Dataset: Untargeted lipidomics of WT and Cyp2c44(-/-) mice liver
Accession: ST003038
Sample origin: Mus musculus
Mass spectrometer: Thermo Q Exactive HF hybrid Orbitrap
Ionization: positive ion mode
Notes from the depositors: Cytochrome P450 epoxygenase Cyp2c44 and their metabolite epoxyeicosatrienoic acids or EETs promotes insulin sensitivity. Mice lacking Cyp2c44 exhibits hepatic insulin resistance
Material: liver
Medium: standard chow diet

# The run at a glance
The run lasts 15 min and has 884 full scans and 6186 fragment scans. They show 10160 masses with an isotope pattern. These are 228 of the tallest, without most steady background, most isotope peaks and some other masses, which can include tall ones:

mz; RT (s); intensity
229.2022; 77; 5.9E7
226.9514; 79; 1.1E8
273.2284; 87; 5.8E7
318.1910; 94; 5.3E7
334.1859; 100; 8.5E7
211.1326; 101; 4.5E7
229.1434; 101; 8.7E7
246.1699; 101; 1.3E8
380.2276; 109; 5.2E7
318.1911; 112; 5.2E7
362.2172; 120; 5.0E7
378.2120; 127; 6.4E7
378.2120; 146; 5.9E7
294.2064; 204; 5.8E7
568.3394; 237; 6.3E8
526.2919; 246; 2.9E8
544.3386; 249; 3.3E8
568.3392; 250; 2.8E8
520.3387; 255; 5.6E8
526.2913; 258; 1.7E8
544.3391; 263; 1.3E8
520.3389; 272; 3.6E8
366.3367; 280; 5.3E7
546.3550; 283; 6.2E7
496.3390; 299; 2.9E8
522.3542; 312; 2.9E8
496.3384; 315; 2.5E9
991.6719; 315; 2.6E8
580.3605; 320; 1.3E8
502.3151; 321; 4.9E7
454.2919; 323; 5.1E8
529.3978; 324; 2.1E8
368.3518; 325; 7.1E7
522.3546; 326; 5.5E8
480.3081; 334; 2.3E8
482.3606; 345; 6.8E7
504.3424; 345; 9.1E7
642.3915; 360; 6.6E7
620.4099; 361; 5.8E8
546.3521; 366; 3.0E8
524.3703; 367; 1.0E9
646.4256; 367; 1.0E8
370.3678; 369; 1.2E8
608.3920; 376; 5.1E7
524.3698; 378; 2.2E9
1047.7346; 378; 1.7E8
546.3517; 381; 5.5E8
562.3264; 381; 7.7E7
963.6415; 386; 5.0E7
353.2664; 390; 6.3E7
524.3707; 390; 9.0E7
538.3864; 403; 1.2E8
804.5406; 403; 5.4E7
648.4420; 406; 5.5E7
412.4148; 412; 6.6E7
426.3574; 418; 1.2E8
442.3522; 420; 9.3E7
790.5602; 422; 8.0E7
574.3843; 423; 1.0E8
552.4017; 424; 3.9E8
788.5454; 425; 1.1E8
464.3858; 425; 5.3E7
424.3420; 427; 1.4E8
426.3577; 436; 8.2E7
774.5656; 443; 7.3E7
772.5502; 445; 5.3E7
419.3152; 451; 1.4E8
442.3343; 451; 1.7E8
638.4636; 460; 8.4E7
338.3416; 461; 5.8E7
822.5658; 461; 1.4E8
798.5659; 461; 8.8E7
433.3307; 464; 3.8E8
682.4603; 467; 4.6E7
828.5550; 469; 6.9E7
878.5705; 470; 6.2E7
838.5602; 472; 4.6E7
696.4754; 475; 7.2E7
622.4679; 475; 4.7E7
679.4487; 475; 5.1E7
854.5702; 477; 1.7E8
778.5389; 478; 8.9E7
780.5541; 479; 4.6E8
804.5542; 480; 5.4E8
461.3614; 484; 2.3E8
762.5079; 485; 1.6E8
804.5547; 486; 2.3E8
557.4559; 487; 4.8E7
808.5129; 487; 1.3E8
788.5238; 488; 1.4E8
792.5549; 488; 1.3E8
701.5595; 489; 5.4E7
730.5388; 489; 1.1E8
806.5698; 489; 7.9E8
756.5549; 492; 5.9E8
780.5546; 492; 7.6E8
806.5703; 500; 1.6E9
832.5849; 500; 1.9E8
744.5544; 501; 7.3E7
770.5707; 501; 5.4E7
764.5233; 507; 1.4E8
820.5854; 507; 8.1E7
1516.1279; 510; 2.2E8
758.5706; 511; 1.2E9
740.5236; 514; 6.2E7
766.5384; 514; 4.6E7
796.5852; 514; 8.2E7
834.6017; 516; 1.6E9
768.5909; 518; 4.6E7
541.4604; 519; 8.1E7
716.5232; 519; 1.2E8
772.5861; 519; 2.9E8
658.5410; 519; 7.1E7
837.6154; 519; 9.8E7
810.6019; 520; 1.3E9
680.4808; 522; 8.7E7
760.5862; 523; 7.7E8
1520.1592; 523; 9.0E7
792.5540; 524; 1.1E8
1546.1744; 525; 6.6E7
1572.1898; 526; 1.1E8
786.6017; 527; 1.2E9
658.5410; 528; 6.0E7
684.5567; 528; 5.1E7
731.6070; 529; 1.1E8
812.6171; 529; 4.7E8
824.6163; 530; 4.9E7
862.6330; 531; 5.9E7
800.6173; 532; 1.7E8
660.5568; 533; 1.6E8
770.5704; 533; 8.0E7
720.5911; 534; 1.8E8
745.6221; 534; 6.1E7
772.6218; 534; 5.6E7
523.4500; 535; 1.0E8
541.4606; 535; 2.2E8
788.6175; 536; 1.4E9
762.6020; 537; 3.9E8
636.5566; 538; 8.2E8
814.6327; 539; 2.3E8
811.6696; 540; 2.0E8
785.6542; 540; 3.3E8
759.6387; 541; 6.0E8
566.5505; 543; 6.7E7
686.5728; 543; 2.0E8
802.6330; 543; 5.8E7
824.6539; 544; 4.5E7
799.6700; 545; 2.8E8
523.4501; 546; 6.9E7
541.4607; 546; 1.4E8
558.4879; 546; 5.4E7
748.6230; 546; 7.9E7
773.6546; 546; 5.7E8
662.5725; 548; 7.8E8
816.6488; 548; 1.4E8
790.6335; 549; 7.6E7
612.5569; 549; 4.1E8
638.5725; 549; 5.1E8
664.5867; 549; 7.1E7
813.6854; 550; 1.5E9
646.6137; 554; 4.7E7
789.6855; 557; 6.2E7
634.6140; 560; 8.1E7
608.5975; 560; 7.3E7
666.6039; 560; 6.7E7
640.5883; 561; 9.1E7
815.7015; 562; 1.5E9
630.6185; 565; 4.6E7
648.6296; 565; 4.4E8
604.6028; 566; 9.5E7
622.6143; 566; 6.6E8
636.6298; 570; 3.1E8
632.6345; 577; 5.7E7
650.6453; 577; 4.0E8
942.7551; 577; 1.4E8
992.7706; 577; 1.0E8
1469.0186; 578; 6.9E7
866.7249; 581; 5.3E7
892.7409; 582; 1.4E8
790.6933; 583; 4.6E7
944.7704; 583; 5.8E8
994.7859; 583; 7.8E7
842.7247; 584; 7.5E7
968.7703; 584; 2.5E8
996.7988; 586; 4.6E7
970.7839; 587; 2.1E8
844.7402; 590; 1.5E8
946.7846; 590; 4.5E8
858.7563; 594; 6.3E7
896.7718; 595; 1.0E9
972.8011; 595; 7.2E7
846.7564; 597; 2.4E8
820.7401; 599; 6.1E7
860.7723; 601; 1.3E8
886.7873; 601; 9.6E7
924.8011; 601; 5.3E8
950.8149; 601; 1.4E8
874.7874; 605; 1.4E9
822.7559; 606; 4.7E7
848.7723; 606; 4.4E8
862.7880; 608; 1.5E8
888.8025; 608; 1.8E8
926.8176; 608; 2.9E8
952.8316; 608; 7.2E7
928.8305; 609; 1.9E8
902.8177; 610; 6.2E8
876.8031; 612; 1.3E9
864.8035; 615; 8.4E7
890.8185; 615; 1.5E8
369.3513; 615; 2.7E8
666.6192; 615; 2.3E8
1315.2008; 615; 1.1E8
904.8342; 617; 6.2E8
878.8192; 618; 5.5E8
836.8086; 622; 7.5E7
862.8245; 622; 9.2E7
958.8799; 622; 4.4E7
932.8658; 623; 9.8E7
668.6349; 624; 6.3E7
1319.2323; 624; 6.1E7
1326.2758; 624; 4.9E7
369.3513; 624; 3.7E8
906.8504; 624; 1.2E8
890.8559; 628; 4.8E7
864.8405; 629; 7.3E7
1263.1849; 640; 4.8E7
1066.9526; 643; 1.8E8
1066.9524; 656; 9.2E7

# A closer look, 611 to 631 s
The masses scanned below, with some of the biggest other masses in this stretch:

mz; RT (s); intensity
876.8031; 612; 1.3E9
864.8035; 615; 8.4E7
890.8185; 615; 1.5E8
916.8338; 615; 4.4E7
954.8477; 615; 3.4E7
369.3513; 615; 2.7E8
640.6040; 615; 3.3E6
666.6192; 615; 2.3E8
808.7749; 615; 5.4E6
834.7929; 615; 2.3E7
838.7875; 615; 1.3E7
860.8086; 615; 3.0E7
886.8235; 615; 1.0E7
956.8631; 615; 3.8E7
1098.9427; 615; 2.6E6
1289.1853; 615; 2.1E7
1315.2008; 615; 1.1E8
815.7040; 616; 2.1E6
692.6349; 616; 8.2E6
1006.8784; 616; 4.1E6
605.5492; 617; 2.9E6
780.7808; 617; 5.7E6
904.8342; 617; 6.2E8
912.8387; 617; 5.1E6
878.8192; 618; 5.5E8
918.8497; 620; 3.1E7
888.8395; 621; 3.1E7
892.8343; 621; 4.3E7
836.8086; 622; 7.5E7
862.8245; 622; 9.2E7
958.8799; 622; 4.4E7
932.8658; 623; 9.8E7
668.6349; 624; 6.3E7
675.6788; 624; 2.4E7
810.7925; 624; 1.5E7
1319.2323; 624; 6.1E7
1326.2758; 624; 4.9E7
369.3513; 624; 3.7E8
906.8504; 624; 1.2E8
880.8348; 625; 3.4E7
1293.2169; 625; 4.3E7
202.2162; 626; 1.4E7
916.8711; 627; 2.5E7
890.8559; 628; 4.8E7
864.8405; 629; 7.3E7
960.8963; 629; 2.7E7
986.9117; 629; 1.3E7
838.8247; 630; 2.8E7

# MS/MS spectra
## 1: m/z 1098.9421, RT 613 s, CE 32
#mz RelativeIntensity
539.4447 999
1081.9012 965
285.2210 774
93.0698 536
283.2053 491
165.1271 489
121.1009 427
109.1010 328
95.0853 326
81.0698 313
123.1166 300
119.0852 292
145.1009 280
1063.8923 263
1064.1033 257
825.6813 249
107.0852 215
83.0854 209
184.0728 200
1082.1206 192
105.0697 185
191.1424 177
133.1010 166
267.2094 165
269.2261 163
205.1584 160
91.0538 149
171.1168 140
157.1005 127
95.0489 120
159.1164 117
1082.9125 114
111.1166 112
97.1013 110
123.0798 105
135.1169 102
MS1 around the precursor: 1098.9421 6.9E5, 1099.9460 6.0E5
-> By mass alone: 171.1168 C13H15+, 159.1164 C12H15+, 157.1005 C12H13+, 145.1009 C11H13+, 135.1169 C10H15+, 133.1010 C10H13+, 119.0852 C9H11+, 111.1166 C8H15+, 109.1010 C8H13+, 107.0852 C8H11+, 105.0697 C8H9+, 97.1013 C7H13+, 95.0853 C7H11+, 93.0698 C7H9+, 91.0538 C7H7+, 83.0854 C6H11+, 81.0698 C6H9+.

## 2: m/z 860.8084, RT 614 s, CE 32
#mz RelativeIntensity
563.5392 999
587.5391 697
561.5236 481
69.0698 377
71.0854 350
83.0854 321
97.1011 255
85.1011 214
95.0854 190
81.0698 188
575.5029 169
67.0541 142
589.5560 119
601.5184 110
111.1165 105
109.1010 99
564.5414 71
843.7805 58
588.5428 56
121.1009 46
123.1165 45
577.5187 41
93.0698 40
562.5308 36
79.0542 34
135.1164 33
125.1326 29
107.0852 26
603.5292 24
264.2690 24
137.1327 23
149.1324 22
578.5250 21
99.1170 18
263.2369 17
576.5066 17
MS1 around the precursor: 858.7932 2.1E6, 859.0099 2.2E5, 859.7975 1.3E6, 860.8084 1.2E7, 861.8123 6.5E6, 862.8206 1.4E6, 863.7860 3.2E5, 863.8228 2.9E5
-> Likely formula C55H102O5 ([M+NH4]+, ion C55H106NO5+). Class: Glycerolipids.
Peak assignments: 843.7805 = C55H103O5+ (loss of NH3); 589.5560 = C39H73O3+; 587.5391 = C39H71O3+; 577.5187 = C37H69O4+; 575.5029 = C37H67O4+; 563.5392 = C37H71O3+; 561.5236 = C37H69O3+; 111.1165 = C8H15+; 109.1010 = C8H13+; 97.1011 = C7H13+; 95.0854 = C7H11+; 85.1011 = C6H13+; 83.0854 = C6H11+; 81.0698 = C6H9+; 71.0854 = C5H11+; 69.0698 = C5H9+; 67.0541 = C5H7+

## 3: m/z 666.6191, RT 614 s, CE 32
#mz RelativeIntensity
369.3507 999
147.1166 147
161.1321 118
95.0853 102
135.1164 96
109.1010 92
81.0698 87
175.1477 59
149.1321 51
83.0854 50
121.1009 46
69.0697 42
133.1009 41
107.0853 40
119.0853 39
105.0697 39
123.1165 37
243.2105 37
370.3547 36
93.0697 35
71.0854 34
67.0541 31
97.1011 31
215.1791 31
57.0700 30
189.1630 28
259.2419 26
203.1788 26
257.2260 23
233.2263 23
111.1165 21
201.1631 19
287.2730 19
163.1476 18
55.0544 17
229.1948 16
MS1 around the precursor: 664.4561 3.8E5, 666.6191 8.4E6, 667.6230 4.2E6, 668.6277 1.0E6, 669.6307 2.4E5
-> Fragments are those of a cholesteryl ester. Mass fits CE 18:2, C45H76O2, as [M+NH4]+.
Peak assignments: 369.3507 = C27H45+; 175.1477 = C13H19+; 161.1321 = C12H17+; 149.1321 = C11H17+; 147.1166 = C11H15+; 135.1164 = C10H15+; 133.1009 = C10H13+; 109.1010 = C8H13+; 107.0853 = C8H11+; 95.0853 = C7H11+; 83.0854 = C6H11+; 81.0698 = C6H9+; 69.0697 = C5H9+

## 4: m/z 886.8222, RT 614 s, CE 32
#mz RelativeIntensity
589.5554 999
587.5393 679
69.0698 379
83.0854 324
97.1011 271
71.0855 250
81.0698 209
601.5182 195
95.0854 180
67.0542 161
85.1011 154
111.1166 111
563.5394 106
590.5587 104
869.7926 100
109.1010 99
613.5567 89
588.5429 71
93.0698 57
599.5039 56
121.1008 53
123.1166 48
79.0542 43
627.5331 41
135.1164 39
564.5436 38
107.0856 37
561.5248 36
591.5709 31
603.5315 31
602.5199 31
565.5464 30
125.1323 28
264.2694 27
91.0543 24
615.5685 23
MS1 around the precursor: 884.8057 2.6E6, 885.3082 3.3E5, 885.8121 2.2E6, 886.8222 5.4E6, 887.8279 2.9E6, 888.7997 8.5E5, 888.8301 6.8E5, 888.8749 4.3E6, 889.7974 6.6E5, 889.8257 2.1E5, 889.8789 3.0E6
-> Best ion formula, uncertain: C57H108NO5+.
Peak assignments: 869.7926 = C57H105O5+ (loss of NH3); 613.5567 = C41H73O3+; 601.5182 = C39H69O4+; 589.5554 = C39H73O3+; 587.5393 = C39H71O3+; 563.5394 = C37H71O3+; 111.1166 = C8H15+; 109.1010 = C8H13+; 97.1011 = C7H13+; 95.0854 = C7H11+; 93.0698 = C7H9+; 85.1011 = C6H13+; 83.0854 = C6H11+; 81.0698 = C6H9+; 79.0542 = C6H7+; 71.0855 = C5H11+; 69.0698 = C5H9+; 67.0542 = C5H7+

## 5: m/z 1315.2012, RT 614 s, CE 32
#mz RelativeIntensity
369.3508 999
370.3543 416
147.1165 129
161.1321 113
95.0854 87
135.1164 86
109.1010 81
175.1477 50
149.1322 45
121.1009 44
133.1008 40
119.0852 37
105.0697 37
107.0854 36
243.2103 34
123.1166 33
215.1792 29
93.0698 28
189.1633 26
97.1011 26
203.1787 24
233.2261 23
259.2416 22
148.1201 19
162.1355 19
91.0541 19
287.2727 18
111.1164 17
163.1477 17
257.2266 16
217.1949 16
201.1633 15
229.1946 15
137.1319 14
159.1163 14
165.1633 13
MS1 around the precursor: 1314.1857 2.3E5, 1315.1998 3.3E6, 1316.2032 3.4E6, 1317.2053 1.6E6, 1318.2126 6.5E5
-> Comes out with scan 3, and together they fit one molecule, C45H76O2, as [M+NH4]+ there and [2M+NH4]+ here. [2M+NH4]+ of CE 18:2, C45H76O2. This ion alone may not settle the call.
Peak assignments: 369.3508 = C27H45+; 175.1477 = C13H19+; 161.1321 = C12H17+; 149.1322 = C11H17+; 147.1165 = C11H15+; 135.1164 = C10H15+; 133.1008 = C10H13+; 109.1010 = C8H13+; 95.0854 = C7H11+

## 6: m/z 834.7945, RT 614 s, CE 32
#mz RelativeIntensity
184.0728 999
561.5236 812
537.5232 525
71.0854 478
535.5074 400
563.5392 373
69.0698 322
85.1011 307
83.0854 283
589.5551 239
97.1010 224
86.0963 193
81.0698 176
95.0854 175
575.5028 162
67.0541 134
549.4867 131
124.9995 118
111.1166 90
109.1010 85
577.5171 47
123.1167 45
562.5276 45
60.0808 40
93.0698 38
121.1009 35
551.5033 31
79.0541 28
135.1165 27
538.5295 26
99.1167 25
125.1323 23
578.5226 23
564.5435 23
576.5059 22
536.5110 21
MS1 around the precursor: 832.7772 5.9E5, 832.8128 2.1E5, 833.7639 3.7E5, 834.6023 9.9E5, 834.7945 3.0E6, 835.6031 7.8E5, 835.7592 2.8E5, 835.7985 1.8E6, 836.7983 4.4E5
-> By mass alone: 111.1166 C8H15+, 109.1010 C8H13+, 97.1010 C7H13+, 95.0854 C7H11+, 86.0963 C5H12N+, 85.1011 C6H13+, 83.0854 C6H11+, 81.0698 C6H9+, 71.0854 C5H11+, 69.0698 C5H9+, 67.0541 C5H7+.

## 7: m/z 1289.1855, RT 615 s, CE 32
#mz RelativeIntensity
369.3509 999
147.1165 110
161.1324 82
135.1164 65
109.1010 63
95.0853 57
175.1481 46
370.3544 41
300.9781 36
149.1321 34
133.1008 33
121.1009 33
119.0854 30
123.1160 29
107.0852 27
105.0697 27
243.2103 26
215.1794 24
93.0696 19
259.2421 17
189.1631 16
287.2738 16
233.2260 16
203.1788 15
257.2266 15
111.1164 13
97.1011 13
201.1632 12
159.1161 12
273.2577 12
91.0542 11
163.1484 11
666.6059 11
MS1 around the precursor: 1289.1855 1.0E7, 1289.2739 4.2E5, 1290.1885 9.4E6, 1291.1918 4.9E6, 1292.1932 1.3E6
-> By mass alone: 161.1324 C12H17+, 147.1165 C11H15+, 135.1164 C10H15+, 109.1010 C8H13+, 95.0853 C7H11+.

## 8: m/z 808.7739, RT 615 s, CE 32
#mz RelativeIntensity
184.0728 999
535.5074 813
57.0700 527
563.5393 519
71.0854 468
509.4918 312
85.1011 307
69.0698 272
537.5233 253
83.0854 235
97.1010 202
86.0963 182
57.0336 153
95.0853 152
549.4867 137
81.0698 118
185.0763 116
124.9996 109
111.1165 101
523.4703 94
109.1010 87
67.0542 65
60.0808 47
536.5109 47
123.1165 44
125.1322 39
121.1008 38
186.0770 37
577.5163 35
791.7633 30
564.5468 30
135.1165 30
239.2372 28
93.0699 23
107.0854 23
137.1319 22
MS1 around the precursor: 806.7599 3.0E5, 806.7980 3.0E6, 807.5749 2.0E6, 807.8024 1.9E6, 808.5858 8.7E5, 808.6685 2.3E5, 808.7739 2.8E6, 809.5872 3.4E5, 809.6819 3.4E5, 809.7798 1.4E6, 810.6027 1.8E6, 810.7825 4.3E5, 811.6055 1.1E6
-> By mass alone: 111.1165 C8H15+, 109.1010 C8H13+, 97.1010 C7H13+, 95.0853 C7H11+, 86.0963 C5H12N+, 85.1011 C6H13+, 83.0854 C6H11+, 81.0698 C6H9+, 71.0854 C5H11+, 69.0698 C5H9+, 67.0542 C5H7+, 57.0700 C4H9+, 57.0336 C3H5O+.

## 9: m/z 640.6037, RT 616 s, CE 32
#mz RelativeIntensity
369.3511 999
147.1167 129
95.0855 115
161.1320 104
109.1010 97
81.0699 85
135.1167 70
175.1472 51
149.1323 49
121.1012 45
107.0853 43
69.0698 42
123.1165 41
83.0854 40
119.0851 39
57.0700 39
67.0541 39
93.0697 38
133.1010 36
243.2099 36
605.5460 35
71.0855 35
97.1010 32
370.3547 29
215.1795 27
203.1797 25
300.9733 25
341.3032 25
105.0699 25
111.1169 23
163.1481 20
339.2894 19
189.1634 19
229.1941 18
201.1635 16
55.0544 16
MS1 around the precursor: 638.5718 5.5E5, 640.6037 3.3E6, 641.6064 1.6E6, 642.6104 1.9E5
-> Fragments are those of a cholesteryl ester. Mass fits CE 16:1, C43H74O2, as [M+NH4]+.
Peak assignments: 369.3511 = C27H45+; 175.1472 = C13H19+; 161.1320 = C12H17+; 149.1323 = C11H17+; 147.1167 = C11H15+; 135.1167 = C10H15+; 109.1010 = C8H13+; 107.0853 = C8H11+; 95.0855 = C7H11+; 83.0854 = C6H11+; 81.0699 = C6H9+; 69.0698 = C5H9+

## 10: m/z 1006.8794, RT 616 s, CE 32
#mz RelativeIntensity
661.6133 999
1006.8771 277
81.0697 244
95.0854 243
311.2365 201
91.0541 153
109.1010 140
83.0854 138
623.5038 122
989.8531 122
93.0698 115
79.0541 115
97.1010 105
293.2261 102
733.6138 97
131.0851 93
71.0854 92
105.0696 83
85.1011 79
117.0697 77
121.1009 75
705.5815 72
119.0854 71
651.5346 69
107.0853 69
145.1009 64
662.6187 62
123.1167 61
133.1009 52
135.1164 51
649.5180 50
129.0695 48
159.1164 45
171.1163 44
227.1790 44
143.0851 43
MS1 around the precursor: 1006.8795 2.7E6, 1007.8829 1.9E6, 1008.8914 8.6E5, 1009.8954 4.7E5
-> [M+NH4]+ of TG 62:7, C65H112O6 (rule-based lipid annotation). Only the total of carbons and double bonds is known.
Peak assignments: 1006.8771 = C65H116NO6+ precursor; 989.8531 = C65H113O6+ (loss of NH3); 733.6138 = C49H81O4+; 705.5815 = C47H77O4+; 661.6133 = C43H81O4+; 651.5346 = C43H71O4+; 649.5180 = C43H69O4+; 623.5038 = C41H67O4+; 311.2365 = C22H31O+; 293.2261 = C22H29+; 227.1790 = C17H23+; 171.1163 = C13H15+; 159.1164 = C12H15+; 145.1009 = C11H13+; 143.0851 = C11H11+; 135.1164 = C10H15+; 133.1009 = C10H13+; 131.0851 = C10H11+; 129.0695 = C10H9+; 119.0854 = C9H11+; 117.0697 = C9H9+; 109.1010 = C8H13+; 107.0853 = C8H11+; 105.0696 = C8H9+; 97.1010 = C7H13+; 95.0854 = C7H11+; 93.0698 = C7H9+; 91.0541 = C7H7+; 85.1011 = C6H13+; 83.0854 = C6H11+; 81.0697 = C6H9+; 79.0541 = C6H7+; 71.0854 = C5H11+

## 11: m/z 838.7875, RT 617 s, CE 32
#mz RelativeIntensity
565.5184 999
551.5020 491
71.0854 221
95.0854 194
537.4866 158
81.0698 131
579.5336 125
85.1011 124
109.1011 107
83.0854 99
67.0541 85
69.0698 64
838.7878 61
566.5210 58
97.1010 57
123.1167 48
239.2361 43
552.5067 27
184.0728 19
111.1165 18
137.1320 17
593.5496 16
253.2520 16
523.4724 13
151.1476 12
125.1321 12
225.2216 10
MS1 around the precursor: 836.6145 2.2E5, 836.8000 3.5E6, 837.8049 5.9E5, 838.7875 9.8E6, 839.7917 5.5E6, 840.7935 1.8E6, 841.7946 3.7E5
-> triacylglycerol; TG 49:0; C52H100O6; [M+NH4]+. Only the total of carbons and double bonds is known.
Peak assignments: 838.7878 = C52H104NO6+ precursor; 579.5336 = C37H71O4+; 565.5184 = C36H69O4+; 551.5020 = C35H67O4+; 537.4866 = C34H65O4+; 239.2361 = C16H31O+; 109.1011 = C8H13+; 97.1010 = C7H13+; 95.0854 = C7H11+; 85.1011 = C6H13+; 83.0854 = C6H11+; 81.0698 = C6H9+; 71.0854 = C5H11+; 69.0698 = C5H9+; 67.0541 = C5H7+

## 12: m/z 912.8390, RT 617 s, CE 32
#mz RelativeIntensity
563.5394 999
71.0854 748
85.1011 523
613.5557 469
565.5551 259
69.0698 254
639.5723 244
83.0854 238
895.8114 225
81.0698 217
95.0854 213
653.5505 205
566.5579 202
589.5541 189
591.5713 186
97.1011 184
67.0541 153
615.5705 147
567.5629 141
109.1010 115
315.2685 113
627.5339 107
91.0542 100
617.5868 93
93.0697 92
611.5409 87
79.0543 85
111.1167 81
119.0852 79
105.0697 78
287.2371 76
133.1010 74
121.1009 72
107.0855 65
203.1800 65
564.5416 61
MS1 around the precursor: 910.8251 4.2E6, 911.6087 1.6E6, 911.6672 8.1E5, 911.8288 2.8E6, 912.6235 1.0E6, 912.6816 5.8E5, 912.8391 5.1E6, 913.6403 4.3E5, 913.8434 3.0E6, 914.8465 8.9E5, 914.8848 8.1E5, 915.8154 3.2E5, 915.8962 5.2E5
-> Likely formula C59H106O5 ([M+NH4]+, ion C59H110NO5+). Class: Glycerolipids. This scan alone may not settle the call.
Peak assignments: 895.8114 = C59H107O5+ (loss of NH3); 639.5723 = C43H75O3+; 627.5339 = C41H71O4+; 617.5868 = C41H77O3+; 615.5705 = C41H75O3+; 613.5557 = C41H73O3+; 611.5409 = C41H71O3+; 591.5713 = C39H75O3+; 589.5541 = C39H73O3+; 565.5551 = C37H73O3+; 563.5394 = C37H71O3+; 315.2685 = C22H35O+; 287.2371 = C20H31O+; 203.1800 = C15H23+; 133.1010 = C10H13+; 119.0852 = C9H11+; 111.1167 = C8H15+; 109.1010 = C8H13+; 107.0855 = C8H11+; 105.0697 = C8H9+; 97.1011 = C7H13+; 95.0854 = C7H11+; 93.0697 = C7H9+; 91.0542 = C7H7+; 85.1011 = C6H13+; 83.0854 = C6H11+; 81.0698 = C6H9+; 79.0543 = C6H7+; 71.0854 = C5H11+; 69.0698 = C5H9+; 67.0541 = C5H7+

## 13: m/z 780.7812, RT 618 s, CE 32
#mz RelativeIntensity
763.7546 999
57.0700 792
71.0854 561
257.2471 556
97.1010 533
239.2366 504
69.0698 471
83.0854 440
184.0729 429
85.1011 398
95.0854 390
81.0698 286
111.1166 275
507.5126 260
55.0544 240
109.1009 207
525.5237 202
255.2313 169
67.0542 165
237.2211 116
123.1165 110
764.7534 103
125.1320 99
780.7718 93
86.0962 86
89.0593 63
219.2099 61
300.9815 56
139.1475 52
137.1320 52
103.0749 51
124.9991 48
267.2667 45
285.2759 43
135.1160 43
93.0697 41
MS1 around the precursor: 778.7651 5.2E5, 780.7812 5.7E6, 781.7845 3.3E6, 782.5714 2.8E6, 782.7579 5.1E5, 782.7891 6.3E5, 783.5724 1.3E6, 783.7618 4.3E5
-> Losses from the precursor: NH3 to 763.7546. By mass alone: 139.1475 C10H19+, 137.1320 C10H17+, 125.1320 C9H17+, 111.1166 C8H15+, 109.1009 C8H13+, 97.1010 C7H13+, 95.0854 C7H11+, 89.0593 C4H9O2+, 86.0962 C5H12N+, 85.1011 C6H13+, 83.0854 C6H11+, 81.0698 C6H9+, 71.0854 C5H11+, 69.0698 C5H9+, 67.0542 C5H7+, 57.0700 C4H9+, 55.0544 C4H7+.

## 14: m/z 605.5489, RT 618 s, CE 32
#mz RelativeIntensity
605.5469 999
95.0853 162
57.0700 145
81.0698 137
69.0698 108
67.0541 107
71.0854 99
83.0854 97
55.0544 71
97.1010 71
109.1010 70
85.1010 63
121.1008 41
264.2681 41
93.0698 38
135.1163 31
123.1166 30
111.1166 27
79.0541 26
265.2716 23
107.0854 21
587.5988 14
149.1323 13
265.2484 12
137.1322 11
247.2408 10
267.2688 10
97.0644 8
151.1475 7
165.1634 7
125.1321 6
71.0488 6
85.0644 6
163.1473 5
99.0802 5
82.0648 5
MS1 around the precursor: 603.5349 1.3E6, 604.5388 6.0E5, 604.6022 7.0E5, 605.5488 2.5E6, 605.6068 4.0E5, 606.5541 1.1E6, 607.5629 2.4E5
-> Likely formula C39H74O5 ([M+H-H2O]+, ion C39H73O4+). Class: Glycerolipids.
Peak assignments: 605.5469 = C39H73O4+ precursor; 267.2688 = C18H35O+; 247.2408 = C18H31+; 165.1634 = C12H21+; 151.1475 = C11H19+; 149.1323 = C11H17+; 137.1322 = C10H17+; 135.1163 = C10H15+; 111.1166 = C8H15+; 109.1010 = C8H13+; 107.0854 = C8H11+; 97.1010 = C7H13+; 97.0644 = C6H9O+; 95.0853 = C7H11+; 93.0698 = C7H9+; 85.1010 = C6H13+; 83.0854 = C6H11+; 81.0698 = C6H9+; 79.0541 = C6H7+; 71.0854 = C5H11+; 69.0698 = C5H9+; 67.0541 = C5H7+; 57.0700 = C4H9+; 55.0544 = C4H7+

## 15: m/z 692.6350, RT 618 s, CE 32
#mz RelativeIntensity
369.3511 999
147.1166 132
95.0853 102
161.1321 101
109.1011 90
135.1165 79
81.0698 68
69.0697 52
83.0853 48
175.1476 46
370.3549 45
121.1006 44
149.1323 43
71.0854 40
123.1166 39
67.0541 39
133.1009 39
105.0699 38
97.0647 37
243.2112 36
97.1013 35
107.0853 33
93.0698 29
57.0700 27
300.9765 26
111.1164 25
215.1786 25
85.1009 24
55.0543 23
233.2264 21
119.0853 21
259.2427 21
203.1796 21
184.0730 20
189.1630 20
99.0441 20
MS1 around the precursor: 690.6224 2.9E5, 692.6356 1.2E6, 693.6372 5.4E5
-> Level 3: CE 20:3 | C47H78O2 | [M+NH4]+.
Peak assignments: 369.3511 = C27H45+; 175.1476 = C13H19+; 161.1321 = C12H17+; 149.1323 = C11H17+; 147.1166 = C11H15+; 135.1165 = C10H15+; 109.1011 = C8H13+; 95.0853 = C7H11+; 83.0853 = C6H11+; 81.0698 = C6H9+; 71.0854 = C5H11+; 69.0697 = C5H9+

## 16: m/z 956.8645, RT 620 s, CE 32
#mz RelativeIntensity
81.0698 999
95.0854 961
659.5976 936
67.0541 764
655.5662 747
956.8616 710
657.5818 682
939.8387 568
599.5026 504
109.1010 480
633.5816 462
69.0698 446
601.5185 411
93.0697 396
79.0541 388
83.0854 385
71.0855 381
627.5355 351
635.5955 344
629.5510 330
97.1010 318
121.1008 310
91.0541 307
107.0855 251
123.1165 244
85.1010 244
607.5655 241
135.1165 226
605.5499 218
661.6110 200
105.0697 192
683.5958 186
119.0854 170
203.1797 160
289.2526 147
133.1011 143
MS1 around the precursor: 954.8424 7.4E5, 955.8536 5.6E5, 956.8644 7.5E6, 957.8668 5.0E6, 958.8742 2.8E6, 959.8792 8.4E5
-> Level 3: TG 58:4 | C61H110O6 | [M+NH4]+. Only the total of carbons and double bonds is known.
Peak assignments: 956.8616 = C61H114NO6+ precursor; 939.8387 = C61H111O6+ (loss of NH3); 683.5958 = C45H79O4+; 661.6110 = C43H81O4+; 659.5976 = C43H79O4+; 657.5818 = C43H77O4+; 655.5662 = C43H75O4+; 635.5955 = C41H79O4+; 633.5816 = C41H77O4+; 629.5510 = C41H73O4+; 627.5355 = C41H71O4+; 607.5655 = C39H75O4+; 605.5499 = C39H73O4+; 601.5185 = C39H69O4+; 599.5026 = C39H67O4+; 289.2526 = C20H33O+; 203.1797 = C15H23+; 135.1165 = C10H15+; 133.1011 = C10H13+; 119.0854 = C9H11+; 109.1010 = C8H13+; 107.0855 = C8H11+; 105.0697 = C8H9+; 97.1010 = C7H13+; 95.0854 = C7H11+; 93.0697 = C7H9+; 91.0541 = C7H7+; 85.1010 = C6H13+; 83.0854 = C6H11+; 81.0698 = C6H9+; 79.0541 = C6H7+; 71.0855 = C5H11+; 69.0698 = C5H9+; 67.0541 = C5H7+

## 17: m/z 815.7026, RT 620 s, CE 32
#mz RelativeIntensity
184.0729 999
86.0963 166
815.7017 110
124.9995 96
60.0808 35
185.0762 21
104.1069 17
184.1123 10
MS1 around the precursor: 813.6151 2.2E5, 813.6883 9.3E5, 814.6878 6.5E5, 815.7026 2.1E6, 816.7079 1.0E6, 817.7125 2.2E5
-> Fragments are those of a sphingomyelin. Mass fits SM 42:1;O2, C47H95N2O6P, as [M+H]+. Sum composition; the individual chains are not resolved.
Peak assignments: 815.7017 = C47H96N2O6P+ precursor; 184.0729 = C5H15NO4P+; 124.9995 = C2H6O4P+; 86.0963 = C5H12N+

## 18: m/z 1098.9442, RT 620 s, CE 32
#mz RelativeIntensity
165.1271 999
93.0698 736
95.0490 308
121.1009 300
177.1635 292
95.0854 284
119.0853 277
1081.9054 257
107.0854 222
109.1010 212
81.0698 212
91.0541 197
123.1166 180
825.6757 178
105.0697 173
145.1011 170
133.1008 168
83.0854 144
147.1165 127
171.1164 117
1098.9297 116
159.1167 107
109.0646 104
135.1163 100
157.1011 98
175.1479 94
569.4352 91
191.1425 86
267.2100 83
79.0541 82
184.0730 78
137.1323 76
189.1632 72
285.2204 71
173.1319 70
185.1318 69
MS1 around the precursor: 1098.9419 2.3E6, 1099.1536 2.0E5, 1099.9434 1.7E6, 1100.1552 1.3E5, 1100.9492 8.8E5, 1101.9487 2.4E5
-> By mass alone: 173.1319 C13H17+, 171.1164 C13H15+, 159.1167 C12H15+, 157.1011 C12H13+, 147.1165 C11H15+, 145.1011 C11H13+, 137.1323 C10H17+, 135.1163 C10H15+, 133.1008 C10H13+, 119.0853 C9H11+, 109.1010 C8H13+, 107.0854 C8H11+, 105.0697 C8H9+, 95.0854 C7H11+, 93.0698 C7H9+, 91.0541 C7H7+, 83.0854 C6H11+, 81.0698 C6H9+, 79.0541 C6H7+. Possible markers: 91.0541 (benzyl or tropylium).

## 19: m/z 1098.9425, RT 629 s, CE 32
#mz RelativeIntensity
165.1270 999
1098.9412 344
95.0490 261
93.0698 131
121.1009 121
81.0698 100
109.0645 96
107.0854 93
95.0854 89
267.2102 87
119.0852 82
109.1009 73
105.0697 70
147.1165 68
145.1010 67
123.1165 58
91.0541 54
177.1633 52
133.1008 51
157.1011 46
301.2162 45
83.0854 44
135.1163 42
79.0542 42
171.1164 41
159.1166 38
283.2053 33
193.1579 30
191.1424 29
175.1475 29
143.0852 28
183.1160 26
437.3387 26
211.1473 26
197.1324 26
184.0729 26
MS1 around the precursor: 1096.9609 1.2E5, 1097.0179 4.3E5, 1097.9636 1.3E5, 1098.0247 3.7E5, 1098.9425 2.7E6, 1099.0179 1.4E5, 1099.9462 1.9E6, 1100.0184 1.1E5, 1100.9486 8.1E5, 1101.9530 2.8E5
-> By mass alone: 147.1165 C11H15+, 145.1010 C11H13+, 133.1008 C10H13+, 119.0852 C9H11+, 109.1009 C8H13+, 107.0854 C8H11+, 105.0697 C8H9+, 95.0854 C7H11+, 93.0698 C7H9+, 91.0541 C7H7+, 81.0698 C6H9+.

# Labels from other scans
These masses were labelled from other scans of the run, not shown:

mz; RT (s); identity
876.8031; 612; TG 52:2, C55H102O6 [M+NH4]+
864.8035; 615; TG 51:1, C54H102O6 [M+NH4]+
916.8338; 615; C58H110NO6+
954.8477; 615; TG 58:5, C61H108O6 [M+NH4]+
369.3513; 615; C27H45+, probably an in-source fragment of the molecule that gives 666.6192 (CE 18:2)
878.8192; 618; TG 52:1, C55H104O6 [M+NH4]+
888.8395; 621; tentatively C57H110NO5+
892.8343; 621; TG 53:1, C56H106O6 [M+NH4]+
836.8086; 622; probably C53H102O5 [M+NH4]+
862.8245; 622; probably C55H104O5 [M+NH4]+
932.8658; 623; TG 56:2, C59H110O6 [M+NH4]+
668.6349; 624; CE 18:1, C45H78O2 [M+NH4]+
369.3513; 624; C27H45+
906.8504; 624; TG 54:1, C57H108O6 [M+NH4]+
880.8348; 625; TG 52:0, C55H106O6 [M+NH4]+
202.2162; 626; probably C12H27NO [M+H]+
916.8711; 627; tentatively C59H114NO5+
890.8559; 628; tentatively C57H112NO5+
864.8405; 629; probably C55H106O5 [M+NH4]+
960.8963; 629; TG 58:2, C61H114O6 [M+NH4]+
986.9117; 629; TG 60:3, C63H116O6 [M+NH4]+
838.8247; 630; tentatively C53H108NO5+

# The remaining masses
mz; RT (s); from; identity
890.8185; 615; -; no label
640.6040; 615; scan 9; CE 16:1, C43H74O2 [M+NH4]+
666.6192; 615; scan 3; CE 18:2, C45H76O2 [M+NH4]+
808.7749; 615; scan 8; no label
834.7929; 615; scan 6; no label
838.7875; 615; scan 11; TG 49:0, C52H100O6 [M+NH4]+
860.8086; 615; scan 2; probably C55H102O5 [M+NH4]+
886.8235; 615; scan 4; tentatively C57H108NO5+
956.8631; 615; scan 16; TG 58:4, C61H110O6 [M+NH4]+
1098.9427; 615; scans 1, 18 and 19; no label
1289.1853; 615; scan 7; no label
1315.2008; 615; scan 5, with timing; probably [2M+NH4]+ of the molecule that gives 666.6192 (CE 18:2)
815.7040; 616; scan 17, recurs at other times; SM 42:1;O2, C47H95N2O6P [M+H]+ (perhaps background, or a peak's tail)
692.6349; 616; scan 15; CE 20:3, C47H78O2 [M+NH4]+
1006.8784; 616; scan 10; TG 62:7, C65H112O6 [M+NH4]+
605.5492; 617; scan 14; probably C39H74O5 [M+H-H2O]+
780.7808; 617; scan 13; no label
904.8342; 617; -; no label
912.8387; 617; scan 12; probably C59H106O5 [M+NH4]+
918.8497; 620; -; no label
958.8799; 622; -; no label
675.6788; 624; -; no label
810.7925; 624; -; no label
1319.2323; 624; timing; probably [2M+NH4]+ of the molecule that gives 668.6349 (CE 18:1)
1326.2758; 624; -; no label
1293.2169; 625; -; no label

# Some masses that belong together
- At 615 s, 3 masses probably come from one molecule, CE 18:2 (C45H76O2): 666.6192 [M+NH4]+, 1315.2008 [2M+NH4]+ and 369.3513 fragment.
- At 624 s, 2 masses probably come from one molecule, CE 18:1 (C45H78O2): 668.6349 [M+NH4]+ and 1319.2323 [2M+NH4]+.